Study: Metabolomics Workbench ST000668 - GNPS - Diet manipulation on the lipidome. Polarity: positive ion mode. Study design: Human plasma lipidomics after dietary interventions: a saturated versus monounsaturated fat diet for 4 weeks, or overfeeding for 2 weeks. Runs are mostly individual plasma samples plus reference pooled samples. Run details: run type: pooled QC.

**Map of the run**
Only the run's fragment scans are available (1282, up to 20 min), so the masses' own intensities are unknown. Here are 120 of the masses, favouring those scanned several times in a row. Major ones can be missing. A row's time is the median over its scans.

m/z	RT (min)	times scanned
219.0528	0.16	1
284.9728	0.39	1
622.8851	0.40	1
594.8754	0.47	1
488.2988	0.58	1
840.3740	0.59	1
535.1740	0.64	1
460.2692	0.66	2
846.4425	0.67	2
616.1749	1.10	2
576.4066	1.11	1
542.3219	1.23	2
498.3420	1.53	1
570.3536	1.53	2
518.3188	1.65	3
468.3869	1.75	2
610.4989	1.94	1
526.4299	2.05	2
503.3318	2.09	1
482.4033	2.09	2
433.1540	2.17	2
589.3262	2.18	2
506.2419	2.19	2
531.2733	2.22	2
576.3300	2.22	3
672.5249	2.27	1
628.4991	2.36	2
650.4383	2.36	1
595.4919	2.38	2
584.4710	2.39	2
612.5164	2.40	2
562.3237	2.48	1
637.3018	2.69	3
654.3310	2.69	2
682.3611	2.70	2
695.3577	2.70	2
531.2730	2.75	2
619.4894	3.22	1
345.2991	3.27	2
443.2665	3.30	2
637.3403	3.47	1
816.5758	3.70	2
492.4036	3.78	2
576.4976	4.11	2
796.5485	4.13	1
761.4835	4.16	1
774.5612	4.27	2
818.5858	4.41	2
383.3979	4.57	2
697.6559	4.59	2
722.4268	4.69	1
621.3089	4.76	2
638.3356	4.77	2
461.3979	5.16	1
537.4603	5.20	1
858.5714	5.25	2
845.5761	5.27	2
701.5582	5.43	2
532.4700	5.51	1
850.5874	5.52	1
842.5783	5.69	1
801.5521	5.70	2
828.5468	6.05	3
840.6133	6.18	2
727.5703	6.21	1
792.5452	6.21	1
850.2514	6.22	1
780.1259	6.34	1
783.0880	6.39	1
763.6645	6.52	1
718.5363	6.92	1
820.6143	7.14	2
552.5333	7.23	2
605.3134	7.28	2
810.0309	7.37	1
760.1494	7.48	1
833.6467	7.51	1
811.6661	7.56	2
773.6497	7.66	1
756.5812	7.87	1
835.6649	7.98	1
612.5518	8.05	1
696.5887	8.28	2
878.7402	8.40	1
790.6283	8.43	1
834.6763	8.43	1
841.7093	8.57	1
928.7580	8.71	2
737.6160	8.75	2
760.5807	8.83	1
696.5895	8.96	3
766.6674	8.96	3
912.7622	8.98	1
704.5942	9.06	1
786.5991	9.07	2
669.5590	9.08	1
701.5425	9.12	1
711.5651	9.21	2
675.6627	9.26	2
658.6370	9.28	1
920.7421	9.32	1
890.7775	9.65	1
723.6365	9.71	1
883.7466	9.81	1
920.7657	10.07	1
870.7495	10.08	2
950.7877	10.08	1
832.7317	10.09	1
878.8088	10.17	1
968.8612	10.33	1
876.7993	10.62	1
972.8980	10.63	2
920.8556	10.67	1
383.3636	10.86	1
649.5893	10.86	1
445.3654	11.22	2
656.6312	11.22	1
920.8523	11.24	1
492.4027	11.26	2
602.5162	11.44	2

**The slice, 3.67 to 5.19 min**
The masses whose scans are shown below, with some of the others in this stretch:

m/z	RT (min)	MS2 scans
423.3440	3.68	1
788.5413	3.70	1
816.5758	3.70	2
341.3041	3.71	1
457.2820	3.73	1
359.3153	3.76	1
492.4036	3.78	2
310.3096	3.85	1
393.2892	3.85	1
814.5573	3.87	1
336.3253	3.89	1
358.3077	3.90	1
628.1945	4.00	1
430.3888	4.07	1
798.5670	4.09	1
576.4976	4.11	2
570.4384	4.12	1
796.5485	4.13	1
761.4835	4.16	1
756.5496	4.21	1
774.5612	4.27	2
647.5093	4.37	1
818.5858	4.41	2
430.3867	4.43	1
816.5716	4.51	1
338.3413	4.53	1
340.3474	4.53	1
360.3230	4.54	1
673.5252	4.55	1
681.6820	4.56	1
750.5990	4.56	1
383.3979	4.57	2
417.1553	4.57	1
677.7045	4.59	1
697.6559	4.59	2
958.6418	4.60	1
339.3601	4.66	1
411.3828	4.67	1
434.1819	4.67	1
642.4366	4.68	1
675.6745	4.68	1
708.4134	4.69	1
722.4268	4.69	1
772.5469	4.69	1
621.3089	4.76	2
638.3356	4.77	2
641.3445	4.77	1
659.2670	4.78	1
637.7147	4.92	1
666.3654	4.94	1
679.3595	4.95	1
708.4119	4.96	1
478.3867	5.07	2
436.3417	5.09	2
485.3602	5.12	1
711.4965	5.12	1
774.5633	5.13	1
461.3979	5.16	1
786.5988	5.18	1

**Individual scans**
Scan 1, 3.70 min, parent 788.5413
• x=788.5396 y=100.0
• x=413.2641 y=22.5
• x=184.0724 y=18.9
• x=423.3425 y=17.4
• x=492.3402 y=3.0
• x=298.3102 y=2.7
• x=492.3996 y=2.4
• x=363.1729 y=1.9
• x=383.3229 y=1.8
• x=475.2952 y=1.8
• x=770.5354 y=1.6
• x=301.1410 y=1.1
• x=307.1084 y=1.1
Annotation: Ion formula probably C42H79NO10P+. (p = 0.74).
Peaks:
  184.0724: C5H15NO4P+
  298.3102: C19H40NO+
  307.1084: C16H20O4P+
  413.2641: C19H42O7P+
  423.3425: C26H47O4+
  492.3402: C25H51NO6P+
  770.5354: C42H77NO9P+
  788.5396: C42H79NO10P+ precursor

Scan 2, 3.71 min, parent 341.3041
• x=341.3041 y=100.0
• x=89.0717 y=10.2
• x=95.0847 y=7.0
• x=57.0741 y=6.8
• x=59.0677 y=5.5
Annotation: Ion formula probably C21H41O3+.

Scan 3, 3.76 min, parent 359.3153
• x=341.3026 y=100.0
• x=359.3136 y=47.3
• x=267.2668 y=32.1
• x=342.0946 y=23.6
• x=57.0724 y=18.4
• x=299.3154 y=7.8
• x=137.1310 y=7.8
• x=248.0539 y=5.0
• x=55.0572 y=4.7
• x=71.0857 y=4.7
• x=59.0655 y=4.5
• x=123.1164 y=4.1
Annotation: Likely formula C21H42O4 ([M+H]+, ion C21H43O4+). A better scan would help confirm this. (p = 0.71).
Peaks:
  71.0857: C5H11+
  123.1164: C9H15+
  137.1310: C10H17+
  267.2668: C18H35O+
  341.3026: C21H41O3+
  359.3136: C21H43O4+ precursor

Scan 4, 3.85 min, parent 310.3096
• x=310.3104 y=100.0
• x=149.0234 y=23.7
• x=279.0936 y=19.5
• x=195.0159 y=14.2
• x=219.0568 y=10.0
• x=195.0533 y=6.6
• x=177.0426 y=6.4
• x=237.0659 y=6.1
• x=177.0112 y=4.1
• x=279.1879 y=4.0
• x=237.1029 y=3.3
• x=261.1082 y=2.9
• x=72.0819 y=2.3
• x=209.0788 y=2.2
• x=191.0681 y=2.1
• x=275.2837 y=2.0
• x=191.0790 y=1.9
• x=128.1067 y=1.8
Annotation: Ion formula probably C20H40NO+.

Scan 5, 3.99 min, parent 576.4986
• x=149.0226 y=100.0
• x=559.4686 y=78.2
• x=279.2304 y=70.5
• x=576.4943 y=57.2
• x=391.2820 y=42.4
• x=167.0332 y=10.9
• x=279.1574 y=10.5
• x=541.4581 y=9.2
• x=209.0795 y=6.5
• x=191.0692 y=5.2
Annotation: Likely formula C36H62O4 ([M+NH4]+, ion C36H66NO4+). (p = 0.91).
Peaks:
  149.0226: C8H5O3+
  167.0332: C8H7O4+
  191.0692: C11H11O3+
  209.0795: C11H13O4+
  279.1574: C16H23O4+
  279.2304: C18H31O2+
  391.2820: C24H39O4+
  541.4581: C36H61O3+
  559.4686: C36H63O4+
  576.4943: C36H66NO4+ precursor

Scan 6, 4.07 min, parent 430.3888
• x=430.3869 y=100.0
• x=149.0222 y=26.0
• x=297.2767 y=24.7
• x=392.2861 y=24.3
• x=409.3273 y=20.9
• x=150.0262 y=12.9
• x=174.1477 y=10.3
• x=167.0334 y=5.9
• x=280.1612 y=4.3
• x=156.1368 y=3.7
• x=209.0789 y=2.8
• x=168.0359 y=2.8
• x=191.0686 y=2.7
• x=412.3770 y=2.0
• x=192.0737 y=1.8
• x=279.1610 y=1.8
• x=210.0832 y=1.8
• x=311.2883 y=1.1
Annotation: Likely formula C25H51NO4 ([M+H]+, ion C25H52NO4+).

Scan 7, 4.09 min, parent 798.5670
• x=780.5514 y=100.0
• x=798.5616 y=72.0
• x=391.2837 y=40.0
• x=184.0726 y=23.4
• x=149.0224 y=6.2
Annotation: Likely formula C44H80NO9P ([M+H]+, ion C44H81NO9P+). (p = 0.91). Class: Glycerophospholipids.
Peaks:
  149.0224: C8H5O3+
  184.0726: C5H15NO4P+
  391.2837: C24H39O4+
  780.5514: C44H79NO8P+
  798.5616: C44H81NO9P+ precursor

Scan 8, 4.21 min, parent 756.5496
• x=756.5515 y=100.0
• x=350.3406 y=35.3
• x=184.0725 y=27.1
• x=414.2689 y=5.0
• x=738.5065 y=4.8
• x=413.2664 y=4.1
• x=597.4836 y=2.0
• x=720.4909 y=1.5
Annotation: [M+H]+ of PC 34:3, C42H78NO8P (rule-based lipid annotation).
Peaks:
  184.0725: C5H15NO4P+
  350.3406: C23H44NO+
  756.5515: C42H79NO8P+ precursor

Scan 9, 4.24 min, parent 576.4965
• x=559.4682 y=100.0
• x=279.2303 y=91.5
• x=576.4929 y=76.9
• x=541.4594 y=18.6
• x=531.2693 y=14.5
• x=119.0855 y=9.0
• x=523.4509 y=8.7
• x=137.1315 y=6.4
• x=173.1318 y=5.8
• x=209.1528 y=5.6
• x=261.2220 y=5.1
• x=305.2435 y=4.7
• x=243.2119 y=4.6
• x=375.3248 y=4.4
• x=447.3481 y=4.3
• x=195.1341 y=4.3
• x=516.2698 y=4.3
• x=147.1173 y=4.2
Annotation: Likely formula C36H62O4 ([M+NH4]+, ion C36H66NO4+). (p = 0.95).
Peaks:
  119.0855: C9H11+
  137.1315: C10H17+
  147.1173: C11H15+
  173.1318: C13H17+
  209.1528: C13H21O2+
  243.2119: C18H27+
  261.2220: C18H29O+
  279.2303: C18H31O2+
  375.3248: C25H43O2+
  447.3481: C28H47O4+
  523.4509: C36H59O2+
  541.4594: C36H61O3+
  559.4682: C36H63O4+
  576.4929: C36H66NO4+ precursor

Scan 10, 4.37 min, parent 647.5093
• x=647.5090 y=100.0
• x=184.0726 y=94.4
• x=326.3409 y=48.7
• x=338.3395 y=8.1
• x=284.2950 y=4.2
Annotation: Fragments are those of a sphingomyelin. Mass fits SM 30:1;O2, C35H71N2O6P, as [M+H]+. Sum composition; the individual chains are not resolved.
Peaks:
  184.0726: C5H15NO4P+
  284.2950: C18H38NO+
  326.3409: C21H44NO+
  338.3395: C22H44NO+
  647.5090: C35H72N2O6P+ precursor

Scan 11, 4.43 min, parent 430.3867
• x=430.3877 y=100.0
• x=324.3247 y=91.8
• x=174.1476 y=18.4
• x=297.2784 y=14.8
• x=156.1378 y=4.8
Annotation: Likely formula C25H51NO4 ([M+H]+, ion C25H52NO4+). (p = 0.98).
Candidates for C25H51NO4 [M+H]+, with the chance of each:
  CC(C)CCCCCCCCCCCCCCCC(=O)NCCOCCOCCO: 0.13
  something else: 0.87
Peaks:
  156.1378: C9H18NO+
  174.1476: C9H20NO2+
  297.2784: C19H37O2+
  324.3247: C21H42NO+
  430.3877: C25H52NO4+ precursor

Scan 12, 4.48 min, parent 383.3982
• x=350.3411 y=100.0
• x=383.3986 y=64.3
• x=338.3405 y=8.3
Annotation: Likely formula C24H50N2O ([M+H]+, ion C24H51N2O+).

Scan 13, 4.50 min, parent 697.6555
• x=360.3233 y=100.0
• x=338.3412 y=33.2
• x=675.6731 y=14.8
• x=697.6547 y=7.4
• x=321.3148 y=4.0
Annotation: Ion formula C44H86N2NaO2+; adduct and structure open. (p = 0.94).
Peaks:
  338.3412: C22H44NO+
  697.6547: C44H86N2NaO2+ precursor

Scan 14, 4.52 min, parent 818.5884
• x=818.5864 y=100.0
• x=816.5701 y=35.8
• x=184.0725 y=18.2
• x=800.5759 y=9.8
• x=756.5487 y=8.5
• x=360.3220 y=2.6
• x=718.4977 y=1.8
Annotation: Ion formula probably C44H85NO10P+. (p = 0.55).
Peaks:
  184.0725: C5H15NO4P+
  718.4977: C38H73NO9P+
  756.5487: C42H79NO8P+
  800.5759: C44H83NO9P+
  818.5864: C44H85NO10P+ precursor

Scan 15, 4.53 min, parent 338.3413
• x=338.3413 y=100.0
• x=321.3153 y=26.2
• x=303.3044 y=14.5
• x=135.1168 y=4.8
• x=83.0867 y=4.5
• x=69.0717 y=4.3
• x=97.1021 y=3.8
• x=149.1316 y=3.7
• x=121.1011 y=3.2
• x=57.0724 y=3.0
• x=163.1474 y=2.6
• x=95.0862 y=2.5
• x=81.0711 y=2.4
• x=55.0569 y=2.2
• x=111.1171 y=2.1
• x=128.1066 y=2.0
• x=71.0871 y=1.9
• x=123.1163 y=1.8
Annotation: FA 22:1 amide, C22H43NO, [M+H]+ (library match).
Peaks:
  81.0711: C6H9+
  83.0867: C6H11+
  95.0862: C7H11+
  97.1021: C7H13+
  111.1171: C8H15+
  121.1011: C9H13+
  123.1163: C9H15+
  128.1066: C7H14NO+
  135.1168: C10H15+
  149.1316: C11H17+
  163.1474: C12H19+
  303.3044: C22H39+
  321.3153: C22H41O+
  338.3413: C22H44NO+ precursor

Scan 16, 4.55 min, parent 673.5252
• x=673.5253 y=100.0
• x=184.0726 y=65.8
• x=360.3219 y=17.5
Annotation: Fragments are those of a sphingomyelin. Mass fits SM 32:2;O2, C37H73N2O6P, as [M+H]+.
Peaks:
  184.0726: C5H15NO4P+
  673.5253: C37H74N2O6P+ precursor

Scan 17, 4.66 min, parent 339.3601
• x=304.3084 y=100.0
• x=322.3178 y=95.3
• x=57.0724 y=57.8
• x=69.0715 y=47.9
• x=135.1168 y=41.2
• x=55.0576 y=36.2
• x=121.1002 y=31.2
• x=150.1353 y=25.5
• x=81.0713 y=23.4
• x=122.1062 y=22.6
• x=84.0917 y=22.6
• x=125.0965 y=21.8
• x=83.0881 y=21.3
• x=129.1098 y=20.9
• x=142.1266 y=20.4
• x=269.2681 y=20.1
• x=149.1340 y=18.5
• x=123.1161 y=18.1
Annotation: Low-mass fragments fit 135.1168 C10H15+.

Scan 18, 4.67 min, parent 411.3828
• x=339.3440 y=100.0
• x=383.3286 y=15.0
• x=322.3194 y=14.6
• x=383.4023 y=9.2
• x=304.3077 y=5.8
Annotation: Ion formula C26H51O3+; adduct and structure open. A better scan would help confirm this. Much of the strong signal is not assigned to this ion.

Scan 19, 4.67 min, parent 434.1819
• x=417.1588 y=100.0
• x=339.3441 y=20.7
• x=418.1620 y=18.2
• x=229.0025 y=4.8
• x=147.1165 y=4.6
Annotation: Tentative formulas, best first: C21H29N3O5P+ 0.30. Mass differences fit NH3 to 417.1588.

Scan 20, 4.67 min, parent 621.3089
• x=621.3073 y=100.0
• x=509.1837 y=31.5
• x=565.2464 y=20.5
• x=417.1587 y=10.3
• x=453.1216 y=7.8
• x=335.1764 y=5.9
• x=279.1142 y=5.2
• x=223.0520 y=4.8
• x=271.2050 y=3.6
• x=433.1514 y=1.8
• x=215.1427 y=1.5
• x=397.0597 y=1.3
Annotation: Likely formula C33H50O7P2 ([M+H]+, ion C33H51O7P2+). (p = 0.91).
Peaks:
  215.1427: C15H19O+
  271.2050: C19H27O+
  397.0597: C17H19O7P2+
  417.1587: C19H31O6P2+
  433.1514: C19H31O7P2+
  453.1216: C21H27O7P2+
  509.1837: C25H35O7P2+
  565.2464: C29H43O7P2+
  621.3073: C33H51O7P2+ precursor

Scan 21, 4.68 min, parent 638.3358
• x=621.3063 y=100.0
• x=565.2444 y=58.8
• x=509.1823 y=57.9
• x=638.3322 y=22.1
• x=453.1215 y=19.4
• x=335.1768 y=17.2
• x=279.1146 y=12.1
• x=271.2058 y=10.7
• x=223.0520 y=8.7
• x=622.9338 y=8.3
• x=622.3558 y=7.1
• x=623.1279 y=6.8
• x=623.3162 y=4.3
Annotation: Appears at about the same time as scan 20, and together they fit one molecule, C33H50O7P2, as [M+H]+ there and [M+NH4]+ here. The ion is then C33H54NO7P2+.
Candidates for C33H50O7P2 [M+NH4]+, with the chance of each:
  CC(C)(C)c1ccc(OP2OCC3(CO2)COP(=O)(Oc2ccc(C(C)(C)C)cc2C(C)(C)C)OC3)c(C(C)(C)C)c1: 0.39
  something else: 0.61
Peaks:
  271.2058: C19H27O+
  453.1215: C21H27O7P2+
  509.1823: C25H35O7P2+
  565.2444: C29H43O7P2+
  621.3063: C33H51O7P2+
  638.3322: C33H54NO7P2+ precursor

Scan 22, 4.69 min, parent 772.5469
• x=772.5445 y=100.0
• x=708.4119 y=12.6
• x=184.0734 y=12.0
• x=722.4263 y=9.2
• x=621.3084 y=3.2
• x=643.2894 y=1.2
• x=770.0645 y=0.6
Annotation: Ion formula probably C42H79NO9P+. A better scan would help confirm this.

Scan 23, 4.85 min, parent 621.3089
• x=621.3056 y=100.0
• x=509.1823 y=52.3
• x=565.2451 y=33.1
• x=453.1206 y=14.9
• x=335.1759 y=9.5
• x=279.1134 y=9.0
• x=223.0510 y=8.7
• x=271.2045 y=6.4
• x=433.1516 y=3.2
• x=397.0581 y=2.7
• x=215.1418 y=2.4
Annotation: Likely formula C33H50O7P2 ([M+H]+, ion C33H51O7P2+). (p = 0.94).
Peaks:
  215.1418: C15H19O+
  271.2045: C19H27O+
  397.0581: C17H19O7P2+
  433.1516: C19H31O7P2+
  453.1206: C21H27O7P2+
  509.1823: C25H35O7P2+
  565.2451: C29H43O7P2+
  621.3056: C33H51O7P2+ precursor

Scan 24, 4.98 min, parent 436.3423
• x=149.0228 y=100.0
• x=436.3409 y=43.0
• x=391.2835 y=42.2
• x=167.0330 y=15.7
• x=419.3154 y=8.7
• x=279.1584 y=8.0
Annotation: Likely formula C26H42O4 ([M+NH4]+, ion C26H46NO4+). (p = 0.94).
Peaks:
  149.0228: C8H5O3+
  167.0330: C8H7O4+
  279.1584: C16H23O4+
  391.2835: C24H39O4+
  419.3154: C26H43O4+
  436.3409: C26H46NO4+ precursor

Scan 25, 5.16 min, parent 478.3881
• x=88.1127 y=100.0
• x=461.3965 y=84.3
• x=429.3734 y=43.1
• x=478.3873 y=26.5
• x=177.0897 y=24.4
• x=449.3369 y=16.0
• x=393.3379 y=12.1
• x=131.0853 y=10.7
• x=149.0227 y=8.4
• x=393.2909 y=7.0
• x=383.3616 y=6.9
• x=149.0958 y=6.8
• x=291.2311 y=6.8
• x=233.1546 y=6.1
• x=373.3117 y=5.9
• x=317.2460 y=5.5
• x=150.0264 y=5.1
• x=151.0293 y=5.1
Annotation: Ion formula probably C29H52NO4+. (p = 0.55).
Peaks:
  88.1127: C5H14N+
  131.0853: C10H11+
  149.0227: C8H5O3+
  149.0958: C10H13O+
  177.0897: C11H13O2+
  233.1546: C15H21O2+
  291.2311: C19H31O2+
  317.2460: C21H33O2+
  373.3117: C25H41O2+
  478.3873: C29H52NO4+ precursor

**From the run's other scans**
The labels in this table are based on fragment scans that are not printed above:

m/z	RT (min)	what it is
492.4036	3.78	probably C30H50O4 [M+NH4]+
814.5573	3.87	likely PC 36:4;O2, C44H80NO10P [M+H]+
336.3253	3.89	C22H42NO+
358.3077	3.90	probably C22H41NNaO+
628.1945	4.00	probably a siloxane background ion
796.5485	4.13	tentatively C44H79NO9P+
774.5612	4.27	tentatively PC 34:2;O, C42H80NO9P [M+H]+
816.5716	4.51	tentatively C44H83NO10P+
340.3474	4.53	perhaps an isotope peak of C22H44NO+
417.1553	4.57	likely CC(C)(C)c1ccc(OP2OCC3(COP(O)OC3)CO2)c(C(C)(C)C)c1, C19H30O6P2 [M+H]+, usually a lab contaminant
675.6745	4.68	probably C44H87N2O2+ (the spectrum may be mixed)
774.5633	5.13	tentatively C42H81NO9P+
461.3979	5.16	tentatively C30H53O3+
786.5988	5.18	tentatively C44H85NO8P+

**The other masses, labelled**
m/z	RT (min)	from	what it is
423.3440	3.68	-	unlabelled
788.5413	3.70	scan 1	tentatively C42H79NO10P+
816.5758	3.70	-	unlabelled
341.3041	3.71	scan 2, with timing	probably [M+H-H2O]+ of the molecule that gives 359.3153 (C21H42O4)
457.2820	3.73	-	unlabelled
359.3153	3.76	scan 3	probably C21H42O4 [M+H]+
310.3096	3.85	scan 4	tentatively C20H40NO+
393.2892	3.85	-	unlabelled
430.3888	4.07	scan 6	probably C25H51NO4 [M+H]+
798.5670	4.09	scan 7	probably C44H80NO9P [M+H]+
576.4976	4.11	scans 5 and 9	probably C36H62O4 [M+NH4]+
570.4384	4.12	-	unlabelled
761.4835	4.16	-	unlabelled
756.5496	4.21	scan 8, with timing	PC 34:3, C42H78NO8P [M+H]+, though it may just be [M+H-H2O]+ of the molecule that gives 774.5612 (tentatively PC 34:2;O)
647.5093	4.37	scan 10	SM 30:1;O2, C35H71N2O6P [M+H]+
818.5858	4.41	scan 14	tentatively C44H85NO10P+
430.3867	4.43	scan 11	probably C25H51NO4 [M+H]+
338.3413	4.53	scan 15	putatively FA 22:1 amide, C22H43NO [M+H]+, usually a lab contaminant
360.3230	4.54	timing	probably [M+Na]+ of the molecule that gives 338.3413 (putatively FA 22:1 amide), usually a lab contaminant
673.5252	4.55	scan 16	SM 32:2;O2, C37H73N2O6P [M+H]+
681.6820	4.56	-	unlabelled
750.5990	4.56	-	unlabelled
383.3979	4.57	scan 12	probably C24H50N2O [M+H]+
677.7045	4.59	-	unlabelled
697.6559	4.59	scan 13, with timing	probably [2M+Na]+ of the molecule that gives 338.3413 (putatively FA 22:1 amide), usually a lab contaminant
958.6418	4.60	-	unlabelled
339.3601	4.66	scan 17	unlabelled
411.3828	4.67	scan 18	probably C26H51O3+ (the spectrum may be mixed)
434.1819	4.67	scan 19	unlabelled
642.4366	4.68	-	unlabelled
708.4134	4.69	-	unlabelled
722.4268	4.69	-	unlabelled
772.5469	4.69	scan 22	tentatively C42H79NO9P+
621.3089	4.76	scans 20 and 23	probably C33H50O7P2 [M+H]+
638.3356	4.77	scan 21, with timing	probably [M+NH4]+ of the molecule that gives 621.3089 (C33H50O7P2)
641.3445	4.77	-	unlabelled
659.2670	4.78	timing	probably [M+K]+ of the molecule that gives 621.3089 (C33H50O7P2)
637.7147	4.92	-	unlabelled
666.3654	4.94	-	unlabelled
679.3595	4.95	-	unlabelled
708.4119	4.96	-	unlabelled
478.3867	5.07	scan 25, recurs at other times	tentatively C29H52NO4+ (perhaps background, or a peak's tail)
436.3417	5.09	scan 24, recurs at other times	probably C26H42O4 [M+NH4]+ (perhaps background, or a peak's tail)
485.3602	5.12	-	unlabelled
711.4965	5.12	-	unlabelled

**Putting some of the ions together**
- At 3.76 min, 2 masses probably come from one molecule, C21H42O4: 359.3153 [M+H]+ and 341.3041 [M+H-H2O]+.
- At 4.53 min, 3 masses probably come from one molecule, putatively FA 22:1 amide (C22H43NO), usually a lab contaminant: 338.3413 [M+H]+, 360.3230 [M+Na]+ and 697.6559 [2M+Na]+.
- At 4.76 min, 3 masses probably come from one molecule, C33H50O7P2: 621.3089 [M+H]+, 638.3356 [M+NH4]+ and 659.2670 [M+K]+.